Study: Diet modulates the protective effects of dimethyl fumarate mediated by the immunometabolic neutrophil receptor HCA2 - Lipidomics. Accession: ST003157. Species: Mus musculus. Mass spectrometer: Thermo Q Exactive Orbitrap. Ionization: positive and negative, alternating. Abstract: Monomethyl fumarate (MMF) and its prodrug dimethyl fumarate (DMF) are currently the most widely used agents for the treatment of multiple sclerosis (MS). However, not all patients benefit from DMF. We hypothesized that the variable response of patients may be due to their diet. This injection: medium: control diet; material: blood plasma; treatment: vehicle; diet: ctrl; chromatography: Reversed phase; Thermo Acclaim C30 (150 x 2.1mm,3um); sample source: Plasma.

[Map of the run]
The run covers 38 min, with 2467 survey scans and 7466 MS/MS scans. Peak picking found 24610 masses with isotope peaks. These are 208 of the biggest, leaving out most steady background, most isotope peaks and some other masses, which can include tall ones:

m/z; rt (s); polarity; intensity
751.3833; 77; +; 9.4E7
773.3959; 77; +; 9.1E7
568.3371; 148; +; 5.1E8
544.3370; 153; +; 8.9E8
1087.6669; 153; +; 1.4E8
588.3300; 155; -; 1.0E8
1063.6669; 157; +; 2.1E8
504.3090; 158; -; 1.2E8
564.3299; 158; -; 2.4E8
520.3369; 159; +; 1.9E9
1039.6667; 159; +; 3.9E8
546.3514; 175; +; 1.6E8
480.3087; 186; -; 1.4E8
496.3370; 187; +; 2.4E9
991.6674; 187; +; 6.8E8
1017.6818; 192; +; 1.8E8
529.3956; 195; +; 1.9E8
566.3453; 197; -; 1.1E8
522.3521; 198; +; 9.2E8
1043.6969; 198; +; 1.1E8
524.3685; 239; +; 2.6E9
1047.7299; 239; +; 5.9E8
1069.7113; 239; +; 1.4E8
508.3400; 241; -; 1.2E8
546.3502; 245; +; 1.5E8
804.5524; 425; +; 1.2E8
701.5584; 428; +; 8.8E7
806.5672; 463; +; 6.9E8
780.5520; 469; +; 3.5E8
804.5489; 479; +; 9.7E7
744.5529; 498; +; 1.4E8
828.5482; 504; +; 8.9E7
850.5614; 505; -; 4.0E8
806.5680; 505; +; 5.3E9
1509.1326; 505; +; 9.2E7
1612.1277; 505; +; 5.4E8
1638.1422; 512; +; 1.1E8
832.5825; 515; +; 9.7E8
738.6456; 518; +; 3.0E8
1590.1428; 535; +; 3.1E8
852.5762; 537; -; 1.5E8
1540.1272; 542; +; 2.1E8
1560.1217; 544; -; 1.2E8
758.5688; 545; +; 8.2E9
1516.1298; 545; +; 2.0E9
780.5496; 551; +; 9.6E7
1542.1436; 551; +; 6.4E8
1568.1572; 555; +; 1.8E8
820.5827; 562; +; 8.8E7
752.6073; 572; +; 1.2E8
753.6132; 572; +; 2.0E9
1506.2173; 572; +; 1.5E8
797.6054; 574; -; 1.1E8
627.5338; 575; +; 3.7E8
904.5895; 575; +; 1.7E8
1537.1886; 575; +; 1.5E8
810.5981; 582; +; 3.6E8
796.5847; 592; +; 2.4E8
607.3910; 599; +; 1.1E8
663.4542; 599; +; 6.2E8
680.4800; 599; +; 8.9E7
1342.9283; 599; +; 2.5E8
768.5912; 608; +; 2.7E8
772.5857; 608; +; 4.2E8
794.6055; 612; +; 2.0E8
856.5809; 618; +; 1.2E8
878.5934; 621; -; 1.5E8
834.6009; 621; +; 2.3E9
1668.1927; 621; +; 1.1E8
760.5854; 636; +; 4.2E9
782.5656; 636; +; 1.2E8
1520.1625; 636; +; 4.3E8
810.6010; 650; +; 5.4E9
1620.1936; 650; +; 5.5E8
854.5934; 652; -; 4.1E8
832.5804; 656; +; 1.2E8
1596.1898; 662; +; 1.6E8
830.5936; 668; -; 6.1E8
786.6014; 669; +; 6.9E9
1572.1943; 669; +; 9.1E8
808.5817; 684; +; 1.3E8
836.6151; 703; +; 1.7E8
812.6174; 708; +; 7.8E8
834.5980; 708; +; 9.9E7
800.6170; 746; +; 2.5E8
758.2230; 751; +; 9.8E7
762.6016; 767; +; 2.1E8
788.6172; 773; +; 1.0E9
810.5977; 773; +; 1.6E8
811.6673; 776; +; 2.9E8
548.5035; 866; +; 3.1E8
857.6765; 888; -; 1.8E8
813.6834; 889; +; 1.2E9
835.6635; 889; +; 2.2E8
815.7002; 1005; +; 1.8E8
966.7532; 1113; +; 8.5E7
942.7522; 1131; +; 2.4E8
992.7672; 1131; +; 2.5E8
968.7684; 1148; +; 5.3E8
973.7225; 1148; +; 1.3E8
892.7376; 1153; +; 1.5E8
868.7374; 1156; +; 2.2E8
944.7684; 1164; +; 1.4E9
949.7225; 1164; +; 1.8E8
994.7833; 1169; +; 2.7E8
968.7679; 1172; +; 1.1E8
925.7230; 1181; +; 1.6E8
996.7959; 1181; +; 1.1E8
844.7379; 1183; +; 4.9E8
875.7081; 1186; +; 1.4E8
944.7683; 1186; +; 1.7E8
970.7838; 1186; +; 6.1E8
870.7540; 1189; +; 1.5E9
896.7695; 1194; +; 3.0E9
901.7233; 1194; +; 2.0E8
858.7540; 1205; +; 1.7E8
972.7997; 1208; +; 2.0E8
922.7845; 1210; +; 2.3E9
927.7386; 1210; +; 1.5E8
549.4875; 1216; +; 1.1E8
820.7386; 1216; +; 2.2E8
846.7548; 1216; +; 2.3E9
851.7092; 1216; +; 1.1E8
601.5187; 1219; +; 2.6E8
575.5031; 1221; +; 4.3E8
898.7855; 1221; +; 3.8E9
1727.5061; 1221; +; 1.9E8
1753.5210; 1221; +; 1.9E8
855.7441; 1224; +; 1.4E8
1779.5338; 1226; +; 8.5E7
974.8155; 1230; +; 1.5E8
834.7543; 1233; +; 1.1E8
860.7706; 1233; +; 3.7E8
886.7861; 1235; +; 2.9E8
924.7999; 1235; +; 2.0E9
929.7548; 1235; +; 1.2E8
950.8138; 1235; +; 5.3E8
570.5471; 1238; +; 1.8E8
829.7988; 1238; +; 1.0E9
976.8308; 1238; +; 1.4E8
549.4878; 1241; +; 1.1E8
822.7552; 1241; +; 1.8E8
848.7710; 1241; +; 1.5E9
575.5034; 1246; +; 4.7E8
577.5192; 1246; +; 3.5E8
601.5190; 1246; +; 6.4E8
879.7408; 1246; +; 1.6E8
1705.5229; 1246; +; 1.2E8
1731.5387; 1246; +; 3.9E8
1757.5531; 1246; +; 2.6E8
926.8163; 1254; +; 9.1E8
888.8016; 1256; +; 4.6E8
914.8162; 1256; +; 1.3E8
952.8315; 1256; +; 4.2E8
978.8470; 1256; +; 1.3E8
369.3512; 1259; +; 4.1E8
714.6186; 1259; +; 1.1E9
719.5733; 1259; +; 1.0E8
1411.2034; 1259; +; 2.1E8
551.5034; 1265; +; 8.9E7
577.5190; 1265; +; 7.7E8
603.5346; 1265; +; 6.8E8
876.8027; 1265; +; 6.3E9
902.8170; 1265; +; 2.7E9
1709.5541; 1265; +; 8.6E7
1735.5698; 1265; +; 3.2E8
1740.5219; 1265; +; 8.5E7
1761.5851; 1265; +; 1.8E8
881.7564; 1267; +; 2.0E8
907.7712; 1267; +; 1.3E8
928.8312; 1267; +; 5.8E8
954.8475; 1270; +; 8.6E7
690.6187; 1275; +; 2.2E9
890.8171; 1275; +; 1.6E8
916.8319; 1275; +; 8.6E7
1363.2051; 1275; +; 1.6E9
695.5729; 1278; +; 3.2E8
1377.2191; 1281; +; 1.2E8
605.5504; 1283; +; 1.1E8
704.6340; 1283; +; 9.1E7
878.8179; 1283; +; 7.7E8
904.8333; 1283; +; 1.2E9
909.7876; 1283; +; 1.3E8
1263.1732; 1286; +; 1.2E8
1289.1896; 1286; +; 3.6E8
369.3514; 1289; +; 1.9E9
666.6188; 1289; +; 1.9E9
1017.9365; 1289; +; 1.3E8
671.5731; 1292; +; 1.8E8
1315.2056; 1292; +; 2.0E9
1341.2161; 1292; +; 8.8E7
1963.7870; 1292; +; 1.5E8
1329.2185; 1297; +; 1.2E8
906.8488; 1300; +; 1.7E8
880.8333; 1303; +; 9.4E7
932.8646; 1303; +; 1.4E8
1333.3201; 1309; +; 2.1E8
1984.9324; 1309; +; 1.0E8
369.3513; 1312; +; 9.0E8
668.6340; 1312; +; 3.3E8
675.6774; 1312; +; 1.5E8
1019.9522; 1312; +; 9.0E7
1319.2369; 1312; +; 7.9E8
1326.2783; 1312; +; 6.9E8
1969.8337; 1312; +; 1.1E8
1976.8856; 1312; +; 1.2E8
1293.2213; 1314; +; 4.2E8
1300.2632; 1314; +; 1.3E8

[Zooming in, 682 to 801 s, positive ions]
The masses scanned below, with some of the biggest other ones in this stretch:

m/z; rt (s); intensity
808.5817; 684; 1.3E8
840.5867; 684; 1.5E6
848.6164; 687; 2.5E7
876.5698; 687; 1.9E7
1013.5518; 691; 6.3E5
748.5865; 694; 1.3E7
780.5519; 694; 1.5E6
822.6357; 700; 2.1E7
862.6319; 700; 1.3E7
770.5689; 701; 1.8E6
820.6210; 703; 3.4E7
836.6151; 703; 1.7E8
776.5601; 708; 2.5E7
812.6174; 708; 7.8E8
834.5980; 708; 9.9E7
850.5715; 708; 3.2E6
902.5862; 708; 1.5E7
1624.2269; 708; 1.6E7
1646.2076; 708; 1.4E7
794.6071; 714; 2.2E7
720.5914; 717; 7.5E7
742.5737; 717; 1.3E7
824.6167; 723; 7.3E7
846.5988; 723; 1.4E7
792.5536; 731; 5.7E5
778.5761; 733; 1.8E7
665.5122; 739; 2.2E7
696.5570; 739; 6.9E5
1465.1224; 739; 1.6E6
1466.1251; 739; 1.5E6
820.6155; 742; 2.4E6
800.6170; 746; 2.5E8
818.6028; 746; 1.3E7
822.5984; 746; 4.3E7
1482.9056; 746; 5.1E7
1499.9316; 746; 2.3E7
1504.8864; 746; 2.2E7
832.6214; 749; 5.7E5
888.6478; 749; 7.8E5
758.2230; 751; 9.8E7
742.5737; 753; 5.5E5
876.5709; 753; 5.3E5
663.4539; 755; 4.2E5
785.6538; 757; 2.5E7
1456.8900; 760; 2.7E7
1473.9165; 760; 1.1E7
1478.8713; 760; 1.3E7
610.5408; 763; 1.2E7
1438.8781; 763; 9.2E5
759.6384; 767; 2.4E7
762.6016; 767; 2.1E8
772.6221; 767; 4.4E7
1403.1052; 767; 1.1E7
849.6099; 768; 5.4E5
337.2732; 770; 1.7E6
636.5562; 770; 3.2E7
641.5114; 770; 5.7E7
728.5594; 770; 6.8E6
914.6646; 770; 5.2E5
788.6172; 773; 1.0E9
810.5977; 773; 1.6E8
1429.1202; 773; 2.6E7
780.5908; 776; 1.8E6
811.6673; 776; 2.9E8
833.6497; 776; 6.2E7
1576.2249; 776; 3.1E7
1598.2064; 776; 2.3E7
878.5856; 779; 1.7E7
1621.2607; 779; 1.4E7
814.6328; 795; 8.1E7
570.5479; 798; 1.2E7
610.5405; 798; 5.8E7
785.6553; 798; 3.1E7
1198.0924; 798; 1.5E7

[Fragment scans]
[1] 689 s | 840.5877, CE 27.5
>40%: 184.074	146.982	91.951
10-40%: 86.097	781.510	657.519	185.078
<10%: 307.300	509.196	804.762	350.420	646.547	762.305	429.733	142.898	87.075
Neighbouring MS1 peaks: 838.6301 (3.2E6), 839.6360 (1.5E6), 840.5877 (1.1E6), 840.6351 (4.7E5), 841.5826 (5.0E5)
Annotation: Composition C48H84NNaO7P+; not identified further. Likely class: Glycerophospholipids. Another ion of the same compound would help confirm this.
Assigned peaks:
  86.097 = C5H12N+
  146.982 = C2H5NaO4P+

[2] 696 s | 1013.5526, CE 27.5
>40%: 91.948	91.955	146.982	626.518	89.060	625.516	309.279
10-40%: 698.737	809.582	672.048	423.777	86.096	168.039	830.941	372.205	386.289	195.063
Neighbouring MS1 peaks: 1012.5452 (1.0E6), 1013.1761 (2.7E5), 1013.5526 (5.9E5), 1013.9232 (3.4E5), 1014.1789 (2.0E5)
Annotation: By mass alone: 89.060 C4H9O2+, 86.096 C5H12N+. Possible markers: 89.060 (polyethylene glycol unit), 86.096 (leucine or isoleucine immonium). No formula scored well. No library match. The spectrum may be mixed.

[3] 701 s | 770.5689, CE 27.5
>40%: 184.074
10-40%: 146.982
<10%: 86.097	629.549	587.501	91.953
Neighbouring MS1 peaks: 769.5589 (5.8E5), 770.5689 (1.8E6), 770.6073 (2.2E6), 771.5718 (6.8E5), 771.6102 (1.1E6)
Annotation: Tentative composition C43H81NO8P+. The spectrum may be mixed.
Assigned peaks:
  86.097 = C5H12N+
  184.074 = C5H15NO4P+

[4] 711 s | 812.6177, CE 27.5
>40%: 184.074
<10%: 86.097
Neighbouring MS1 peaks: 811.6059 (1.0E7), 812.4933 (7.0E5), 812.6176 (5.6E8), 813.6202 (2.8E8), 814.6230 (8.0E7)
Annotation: Lipid PC 38:3 (C46H86NO8P, [M+H]+); chains and positions are not fixed.
Assigned peaks:
  184.074 = C5H15NO4P+

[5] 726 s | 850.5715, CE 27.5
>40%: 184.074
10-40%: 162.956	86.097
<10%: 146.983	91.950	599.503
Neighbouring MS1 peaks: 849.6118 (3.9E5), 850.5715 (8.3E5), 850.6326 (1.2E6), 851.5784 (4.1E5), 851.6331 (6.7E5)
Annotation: This mass peaks at the same time as that of scan 4, and the two masses fit one molecule, C46H86NO8P, as [M+H]+ there and [M+K]+ here. Lipid PC 38:3 (C46H86NO8P, [M+K]+); chains and positions are not fixed. Another ion of the same compound would help confirm this.
Assigned peaks:
  86.097 = C5H12N+
  162.956 = C2H5KO4P+

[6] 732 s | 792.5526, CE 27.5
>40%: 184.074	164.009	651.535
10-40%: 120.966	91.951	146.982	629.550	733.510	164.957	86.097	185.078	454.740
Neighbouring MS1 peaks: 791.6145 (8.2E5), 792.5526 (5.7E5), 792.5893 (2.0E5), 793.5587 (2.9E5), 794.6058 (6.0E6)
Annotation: Tentative composition C43H80NNaO8P+. Likely class: Glycerophospholipids.
Assigned peaks:
  86.097 = C5H12N+
  146.982 = C2H5NaO4P+
  164.009 = C2H8NNaO4P+
  164.957 = CH3NaO6P+

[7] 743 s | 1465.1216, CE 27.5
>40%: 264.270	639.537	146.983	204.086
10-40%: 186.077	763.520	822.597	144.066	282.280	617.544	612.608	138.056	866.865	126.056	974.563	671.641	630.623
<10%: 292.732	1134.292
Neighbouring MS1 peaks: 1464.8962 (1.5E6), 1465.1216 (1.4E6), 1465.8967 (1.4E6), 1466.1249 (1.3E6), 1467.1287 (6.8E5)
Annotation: By mass alone: 144.066 C6H10NO3+, 138.056 C7H8NO2+. No formula scored well. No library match. The spectrum may be mixed.

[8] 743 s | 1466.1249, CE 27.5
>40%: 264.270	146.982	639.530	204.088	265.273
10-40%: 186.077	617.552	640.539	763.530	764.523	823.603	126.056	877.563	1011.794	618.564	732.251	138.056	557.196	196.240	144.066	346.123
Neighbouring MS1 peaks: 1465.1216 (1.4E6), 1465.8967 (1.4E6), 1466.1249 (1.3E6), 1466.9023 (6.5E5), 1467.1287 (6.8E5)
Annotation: By mass alone: 144.066 C6H10NO3+, 138.056 C7H8NO2+. No formula scored well. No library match. The spectrum may be mixed.

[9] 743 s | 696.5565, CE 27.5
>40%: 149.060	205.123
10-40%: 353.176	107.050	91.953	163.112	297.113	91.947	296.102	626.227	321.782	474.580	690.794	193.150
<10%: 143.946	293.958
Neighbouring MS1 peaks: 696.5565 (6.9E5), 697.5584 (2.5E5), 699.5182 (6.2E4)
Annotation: Formula candidates: C44H74NO5+ 0.36. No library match.

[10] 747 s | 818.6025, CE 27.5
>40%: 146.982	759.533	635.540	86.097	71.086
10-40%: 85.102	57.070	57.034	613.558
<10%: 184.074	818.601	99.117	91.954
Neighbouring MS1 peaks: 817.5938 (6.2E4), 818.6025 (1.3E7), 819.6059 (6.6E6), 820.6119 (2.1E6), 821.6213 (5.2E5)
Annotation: C46H86NNaO7P+; most likely C46H86NO7P as [M+Na]+. No structure assigned. Likely class: Glycerophospholipids.
Assigned peaks:
  57.034 = C3H5O+
  57.070 = C4H9+
  71.086 = C5H11+
  85.102 = C6H13+
  86.097 = C5H12N+
  99.117 = C7H15+
  146.982 = C2H5NaO4P+
  759.533 = C43H77NaO7P+ (loss of C3H9N)
  818.601 = C46H86NNaO7P+ precursor

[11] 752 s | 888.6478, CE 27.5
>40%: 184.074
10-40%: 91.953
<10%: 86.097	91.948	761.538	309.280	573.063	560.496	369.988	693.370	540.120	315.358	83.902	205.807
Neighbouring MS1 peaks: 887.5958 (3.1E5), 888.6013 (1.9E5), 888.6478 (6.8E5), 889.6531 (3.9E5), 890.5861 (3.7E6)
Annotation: PC 44:7, C52H90NO8P, [M+H]+; phosphatidylcholine by its class-specific fragments.
Assigned peaks:
  86.097 = C5H12N+
  184.074 = C5H15NO4P+
  309.280 = C20H37O2+

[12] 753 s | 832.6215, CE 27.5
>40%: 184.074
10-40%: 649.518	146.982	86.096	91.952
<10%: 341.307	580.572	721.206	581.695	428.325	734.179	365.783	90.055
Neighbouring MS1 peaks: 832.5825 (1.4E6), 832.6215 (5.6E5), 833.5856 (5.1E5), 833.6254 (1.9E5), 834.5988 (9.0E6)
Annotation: Tentative composition C49H87NO7P+. The spectrum may be mixed.
Assigned peaks:
  86.096 = C5H12N+
  184.074 = C5H15NO4P+
  341.307 = C21H41O3+

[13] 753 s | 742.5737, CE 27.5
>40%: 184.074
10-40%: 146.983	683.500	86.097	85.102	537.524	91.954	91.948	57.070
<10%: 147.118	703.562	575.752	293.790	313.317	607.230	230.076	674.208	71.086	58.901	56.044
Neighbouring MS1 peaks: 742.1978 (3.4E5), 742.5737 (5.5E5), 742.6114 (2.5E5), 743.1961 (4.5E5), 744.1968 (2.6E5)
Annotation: Tentative composition C40H82NNaO7P+. Likely class: Glycerophospholipids. Another ion of the same compound would help confirm this. The spectrum may be mixed.
Assigned peaks:
  57.070 = C4H9+
  71.086 = C5H11+
  85.102 = C6H13+
  86.097 = C5H12N+
  146.983 = C2H5NaO4P+
  147.118 = C11H15+
  537.524 = C35H69O3+
  683.500 = C37H73NaO7P+ (loss of C3H9N)

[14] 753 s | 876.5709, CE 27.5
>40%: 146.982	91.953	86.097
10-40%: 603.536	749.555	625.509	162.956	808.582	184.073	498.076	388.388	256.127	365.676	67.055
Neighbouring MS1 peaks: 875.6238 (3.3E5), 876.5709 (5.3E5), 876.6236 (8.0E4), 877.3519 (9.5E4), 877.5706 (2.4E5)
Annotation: By mass alone: 86.097 C5H12N+, 67.055 C5H7+. No formula scored well. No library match.

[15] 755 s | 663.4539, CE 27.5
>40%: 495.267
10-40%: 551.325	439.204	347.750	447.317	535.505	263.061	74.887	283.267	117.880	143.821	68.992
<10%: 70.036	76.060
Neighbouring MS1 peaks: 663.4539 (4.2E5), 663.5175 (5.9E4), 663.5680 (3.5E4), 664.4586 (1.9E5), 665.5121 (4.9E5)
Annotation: Composition C42H64O4P+; not identified further.
Assigned peaks:
  439.204 = C26H32O4P+
  495.267 = C30H40O4P+ (loss of C12H24)
Possible structures for C42H63O4P [M+H]+ (probability):
  Tris(2,4-di-tert-butylphenyl)phosphate, CC(C)(C)c1ccc(OP(=O)(Oc2ccc(C(C)(C)C)cc2C(C)(C)C)Oc2ccc(C(C)(C)C)cc2C(C)(C)C)c(C(C)(C)C)c1 (30%)
  tris(2,5-ditert-butylphenyl) phosphate, CC(C)(C)c1ccc(C(C)(C)C)c(OP(=O)(Oc2cc(C(C)(C)C)ccc2C(C)(C)C)Oc2cc(C(C)(C)C)ccc2C(C)(C)C)c1 (3%)
  none of these (67%)

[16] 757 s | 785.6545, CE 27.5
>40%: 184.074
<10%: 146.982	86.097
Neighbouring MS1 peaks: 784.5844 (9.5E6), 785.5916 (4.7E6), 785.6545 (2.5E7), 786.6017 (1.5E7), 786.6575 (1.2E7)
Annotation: Lipid SM 40:2;O2 (C45H89N2O6P, [M+H]+); chains and positions are not fixed.
Assigned peaks:
  86.097 = C5H12N+
  184.074 = C5H15NO4P+

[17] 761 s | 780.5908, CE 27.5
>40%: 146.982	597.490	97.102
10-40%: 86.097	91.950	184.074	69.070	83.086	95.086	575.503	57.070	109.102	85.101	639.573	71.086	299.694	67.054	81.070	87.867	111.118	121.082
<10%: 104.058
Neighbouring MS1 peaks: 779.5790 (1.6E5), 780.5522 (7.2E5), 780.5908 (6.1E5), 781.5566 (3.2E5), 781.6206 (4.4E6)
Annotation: Tentative composition C45H83NO7P+. This spectrum alone may not be enough to confirm it. The spectrum may be mixed.
Assigned peaks:
  57.070 = C4H9+
  67.054 = C5H7+
  69.070 = C5H9+
  71.086 = C5H11+
  81.070 = C6H9+
  83.086 = C6H11+
  85.101 = C6H13+
  86.097 = C5H12N+
  95.086 = C7H11+
  97.102 = C7H13+
  109.102 = C8H13+
  111.118 = C8H15+
  184.074 = C5H15NO4P+
  575.503 = C37H67O4+
  639.573 = C43H75O3+ (loss of C2H8NO4P)

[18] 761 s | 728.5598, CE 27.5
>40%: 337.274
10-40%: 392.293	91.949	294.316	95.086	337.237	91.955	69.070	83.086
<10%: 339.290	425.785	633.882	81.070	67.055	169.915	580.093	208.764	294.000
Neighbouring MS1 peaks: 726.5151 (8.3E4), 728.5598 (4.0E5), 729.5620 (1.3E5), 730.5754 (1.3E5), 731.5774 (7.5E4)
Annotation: C41H79NO7P+; most likely C41H78NO7P as [M+H]+. No structure assigned. Likely class: Glycerophospholipids.
Assigned peaks:
  67.055 = C5H7+
  69.070 = C5H9+
  81.070 = C6H9+
  83.086 = C6H11+
  95.086 = C7H11+
  294.316 = C20H40N+
  337.237 = C20H33O4+
  337.274 = C21H37O3+
  339.290 = C21H39O3+

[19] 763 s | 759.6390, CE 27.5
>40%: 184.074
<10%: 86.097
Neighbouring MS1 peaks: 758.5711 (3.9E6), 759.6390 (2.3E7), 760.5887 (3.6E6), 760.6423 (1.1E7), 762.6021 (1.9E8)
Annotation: C43H88N2O6P+; most likely C43H87N2O6P as [M+H]+. No structure assigned. Likely class: Sphingolipids.
Assigned peaks:
  184.074 = C5H15NO4P+

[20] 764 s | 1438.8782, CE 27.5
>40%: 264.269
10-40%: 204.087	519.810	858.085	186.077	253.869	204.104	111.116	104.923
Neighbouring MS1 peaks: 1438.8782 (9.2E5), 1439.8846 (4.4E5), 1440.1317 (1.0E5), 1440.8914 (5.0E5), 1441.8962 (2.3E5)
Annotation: C71H128N3O26+; most likely C71H127N3O26 as [M+H]+. No structure assigned.
Assigned peaks:
  111.116 = C8H15+
  186.077 = C8H12NO4+
  204.087 = C8H14NO5+
  204.104 = C12H14NO2+
  264.269 = C18H34N+
Possible structures for C71H127N3O26 [M+H]+ (probability):
  GM2 d18:1/22:1, CCCCCCCCC=CCCCCCCCCCCCC(=O)NC(COC1OC(CO)C(OC2OC(CO)C(OC3OC(CO)C(O)C(O)C3NC(C)=O)C(OC3(C(=O)O)CC(O)C(NC(C)=O)C(C(O)C(O)CO)O3)C2O)C(O)C1O)C(O)C=CCCCCCCCCCCCCC (17%)
  GM2 d20:0/20:2, CCCCCC=CCC=CCCCCCCCCCC(=O)NC(COC1OC(CO)C(OC2OC(CO)C(OC3OC(CO)C(O)C(O)C3NC(C)=O)C(OC3(C(=O)O)CC(O)C(NC(C)=O)C(C(O)C(O)CO)O3)C2O)C(O)C1O)C(O)CCCCCCCCCCCCCCCCC (3%)
  none of these (80%)

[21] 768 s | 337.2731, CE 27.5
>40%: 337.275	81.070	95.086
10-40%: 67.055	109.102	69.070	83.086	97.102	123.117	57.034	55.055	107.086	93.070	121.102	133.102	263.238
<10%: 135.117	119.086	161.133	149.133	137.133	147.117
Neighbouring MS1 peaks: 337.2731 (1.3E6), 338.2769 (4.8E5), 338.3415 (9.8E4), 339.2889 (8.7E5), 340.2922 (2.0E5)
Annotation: Tentative composition C21H37O3+.
Assigned peaks:
  55.055 = C4H7+
  57.034 = C3H5O+
  67.055 = C5H7+
  69.070 = C5H9+
  81.070 = C6H9+
  83.086 = C6H11+
  93.070 = C7H9+
  95.086 = C7H11+
  97.102 = C7H13+
  107.086 = C8H11+
  109.102 = C8H13+
  119.086 = C9H11+
  121.102 = C9H13+
  123.117 = C9H15+
  133.102 = C10H13+
  135.117 = C10H15+
  137.133 = C10H17+
  147.117 = C11H15+ (loss of C10H22O3)
  149.133 = C11H17+ (loss of C10H20O3)
  161.133 = C12H17+ (loss of C9H20O3)
  263.238 = C18H31O+ (loss of C3H6O2)
  337.275 = C21H37O3+ precursor

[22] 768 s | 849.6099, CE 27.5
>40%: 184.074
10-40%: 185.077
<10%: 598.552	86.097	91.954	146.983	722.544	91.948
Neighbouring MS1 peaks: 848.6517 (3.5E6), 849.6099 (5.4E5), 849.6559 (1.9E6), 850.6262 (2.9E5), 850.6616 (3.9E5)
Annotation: Composition C46H87N2NaO8P+; not identified further. Another ion of the same compound would help confirm this.
Assigned peaks:
  86.097 = C5H12N+
  146.983 = C2H5NaO4P+

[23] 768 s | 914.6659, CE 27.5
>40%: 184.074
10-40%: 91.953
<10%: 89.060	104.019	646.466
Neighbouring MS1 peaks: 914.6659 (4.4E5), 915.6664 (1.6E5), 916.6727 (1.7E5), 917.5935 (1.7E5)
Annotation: PC 46:8, C54H92NO8P, [M+H]+; phosphatidylcholine by its class-specific fragments.
Assigned peaks:
  184.074 = C5H15NO4P+

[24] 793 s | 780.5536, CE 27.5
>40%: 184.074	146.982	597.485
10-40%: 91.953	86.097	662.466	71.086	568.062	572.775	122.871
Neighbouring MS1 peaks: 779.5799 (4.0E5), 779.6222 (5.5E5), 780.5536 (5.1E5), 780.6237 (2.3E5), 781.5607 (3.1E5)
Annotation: Likely the lipid PC 36:5 (C44H78NO8P, [M+H]+).

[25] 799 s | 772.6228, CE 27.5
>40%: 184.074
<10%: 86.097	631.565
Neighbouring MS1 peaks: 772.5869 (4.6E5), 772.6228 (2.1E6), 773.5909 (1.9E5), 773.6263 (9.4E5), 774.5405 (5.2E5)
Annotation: Lipid PC O-36:2 (C44H86NO7P, [M+H]+); chains and positions are not fixed.
Assigned peaks:
  184.074 = C5H15NO4P+

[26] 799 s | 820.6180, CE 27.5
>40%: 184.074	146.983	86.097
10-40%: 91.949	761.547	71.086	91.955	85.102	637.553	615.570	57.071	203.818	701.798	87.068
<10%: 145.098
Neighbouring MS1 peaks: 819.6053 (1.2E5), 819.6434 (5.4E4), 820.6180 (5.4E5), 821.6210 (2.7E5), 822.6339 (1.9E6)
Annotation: C48H87NO7P+; most likely C48H86NO7P as [M+H]+. No structure assigned. Likely class: Glycerophospholipids. A better scan would help confirm this.
Assigned peaks:
  57.071 = C4H9+
  71.086 = C5H11+
  85.102 = C6H13+
  86.097 = C5H12N+
  184.074 = C5H15NO4P+
  615.570 = C41H75O3+
  761.547 = C45H78O7P+ (loss of C3H9N)

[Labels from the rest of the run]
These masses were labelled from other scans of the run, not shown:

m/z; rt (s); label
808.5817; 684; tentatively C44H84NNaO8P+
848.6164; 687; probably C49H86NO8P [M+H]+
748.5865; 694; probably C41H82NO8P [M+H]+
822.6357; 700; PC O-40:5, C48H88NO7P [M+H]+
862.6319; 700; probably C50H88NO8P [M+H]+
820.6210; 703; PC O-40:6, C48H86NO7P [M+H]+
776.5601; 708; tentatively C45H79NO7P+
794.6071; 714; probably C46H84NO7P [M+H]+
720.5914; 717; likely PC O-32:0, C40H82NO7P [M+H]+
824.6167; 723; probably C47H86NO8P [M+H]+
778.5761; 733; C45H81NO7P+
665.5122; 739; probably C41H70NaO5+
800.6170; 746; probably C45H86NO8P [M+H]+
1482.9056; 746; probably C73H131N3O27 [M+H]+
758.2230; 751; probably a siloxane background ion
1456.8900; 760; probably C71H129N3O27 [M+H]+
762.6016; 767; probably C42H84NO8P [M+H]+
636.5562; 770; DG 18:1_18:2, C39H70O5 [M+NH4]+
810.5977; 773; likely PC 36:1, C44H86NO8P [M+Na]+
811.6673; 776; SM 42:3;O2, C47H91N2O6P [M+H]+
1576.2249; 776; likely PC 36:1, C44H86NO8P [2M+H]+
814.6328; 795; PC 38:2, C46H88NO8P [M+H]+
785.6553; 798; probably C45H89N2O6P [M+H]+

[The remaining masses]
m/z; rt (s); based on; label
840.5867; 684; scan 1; probably C48H84NNaO7P+
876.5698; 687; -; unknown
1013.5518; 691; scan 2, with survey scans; probably an isotope peak of 1012.5451
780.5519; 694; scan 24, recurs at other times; likely PC 36:5, C44H78NO8P [M+H]+ (perhaps background, or a peak's tail)
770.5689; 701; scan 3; tentatively C43H81NO8P+ (the spectrum may be mixed)
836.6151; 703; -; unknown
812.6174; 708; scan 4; PC 38:3, C46H86NO8P [M+H]+
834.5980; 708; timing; probably [M+Na]+ of the molecule that gives 812.6174 (PC 38:3)
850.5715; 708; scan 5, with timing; probably [M+K]+ of the molecule that gives 812.6174 (PC 38:3)
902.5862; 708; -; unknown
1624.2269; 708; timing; probably [2M+H]+ of the molecule that gives 812.6174 (PC 38:3)
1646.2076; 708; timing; probably [2M+Na]+ of the molecule that gives 812.6174 (PC 38:3)
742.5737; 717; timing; probably [M+Na]+ of the molecule that gives 720.5914 (likely PC O-32:0)
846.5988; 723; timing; probably [M+Na]+ of the molecule that gives 824.6167 (C47H86NO8P)
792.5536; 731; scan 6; tentatively C43H80NNaO8P+
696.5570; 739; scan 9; unknown
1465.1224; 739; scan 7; unknown
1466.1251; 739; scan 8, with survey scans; probably an isotope peak of 1465.1224
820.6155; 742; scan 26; probably C48H86NO7P [M+H]+
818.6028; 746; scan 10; probably C46H86NO7P [M+Na]+
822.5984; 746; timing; probably [M+Na]+ of the molecule that gives 800.6170 (C45H86NO8P)
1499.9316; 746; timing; probably [M+NH4]+ of the molecule that gives 1482.9056 (C73H131N3O27)
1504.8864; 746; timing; probably [M+Na]+ of the molecule that gives 1482.9056 (C73H131N3O27)
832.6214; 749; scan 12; tentatively C49H87NO7P+ (the spectrum may be mixed)
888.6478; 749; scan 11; PC 44:7, C52H90NO8P [M+H]+
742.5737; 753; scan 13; tentatively C40H82NNaO7P+ (the spectrum may be mixed)
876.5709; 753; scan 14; unknown
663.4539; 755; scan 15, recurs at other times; C42H64O4P+ (perhaps background, or a peak's tail)
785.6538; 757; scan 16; SM 40:2;O2, C45H89N2O6P [M+H]+
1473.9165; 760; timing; probably [M+NH4]+ of the molecule that gives 1456.8900 (C71H129N3O27)
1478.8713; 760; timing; probably [M+Na]+ of the molecule that gives 1456.8900 (C71H129N3O27)
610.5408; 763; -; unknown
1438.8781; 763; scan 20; probably C71H127N3O26 [M+H]+
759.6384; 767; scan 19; probably C43H87N2O6P [M+H]+
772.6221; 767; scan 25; PC O-36:2, C44H86NO7P [M+H]+
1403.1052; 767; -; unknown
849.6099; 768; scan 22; probably C46H87N2NaO8P+
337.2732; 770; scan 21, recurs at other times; tentatively C21H37O3+ (perhaps background, or a peak's tail)
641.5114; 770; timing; probably [M+Na]+ of the molecule that gives 636.5562 (DG 18:1_18:2)
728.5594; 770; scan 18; probably C41H78NO7P [M+H]+
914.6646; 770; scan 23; PC 46:8, C54H92NO8P [M+H]+
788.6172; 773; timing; probably [M+H]+ of the molecule that gives 810.5977 (likely PC 36:1)
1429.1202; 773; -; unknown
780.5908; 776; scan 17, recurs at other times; tentatively C45H83NO7P+ (the spectrum may be mixed) (perhaps background, or a peak's tail)
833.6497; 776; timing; probably [M+Na]+ of the molecule that gives 811.6673 (SM 42:3;O2)
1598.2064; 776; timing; probably [2M+Na]+ of the molecule that gives 810.5977 (likely PC 36:1)
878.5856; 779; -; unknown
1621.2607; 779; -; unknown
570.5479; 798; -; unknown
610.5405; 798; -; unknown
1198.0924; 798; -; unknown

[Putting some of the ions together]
- At 708 s, 5 masses probably come from one molecule, PC 38:3 (C46H86NO8P): 812.6174 [M+H]+, 834.5980 [M+Na]+, 850.5715 [M+K]+, 1624.2269 [2M+H]+ and 1646.2076 [2M+Na]+.
- At 717 s, 2 masses probably come from one molecule, likely PC O-32:0 (C40H82NO7P): 720.5914 [M+H]+ and 742.5737 [M+Na]+.
- At 723 s, 2 masses probably come from one molecule, C47H86NO8P: 824.6167 [M+H]+ and 846.5988 [M+Na]+.
- At 746 s, 2 masses probably come from one molecule, C45H86NO8P: 800.6170 [M+H]+ and 822.5984 [M+Na]+.
- At 746 s, 3 masses probably come from one molecule, C73H131N3O27: 1482.9056 [M+H]+, 1504.8864 [M+Na]+ and 1499.9316 [M+NH4]+.
- At 760 s, 3 masses probably come from one molecule, C71H129N3O27: 1456.8900 [M+H]+, 1478.8713 [M+Na]+ and 1473.9165 [M+NH4]+.
- At 770 s, 2 masses probably come from one molecule, DG 18:1_18:2 (C39H70O5): 636.5562 [M+NH4]+ and 641.5114 [M+Na]+.
- At 773 s, 3 masses probably come from one molecule, likely PC 36:1 (C44H86NO8P): 810.5977 [M+Na]+, 788.6172 [M+H]+ and 1598.2064 [2M+Na]+.
- At 776 s, 2 masses probably come from one molecule, SM 42:3;O2 (C47H91N2O6P): 811.6673 [M+H]+ and 833.6497 [M+Na]+.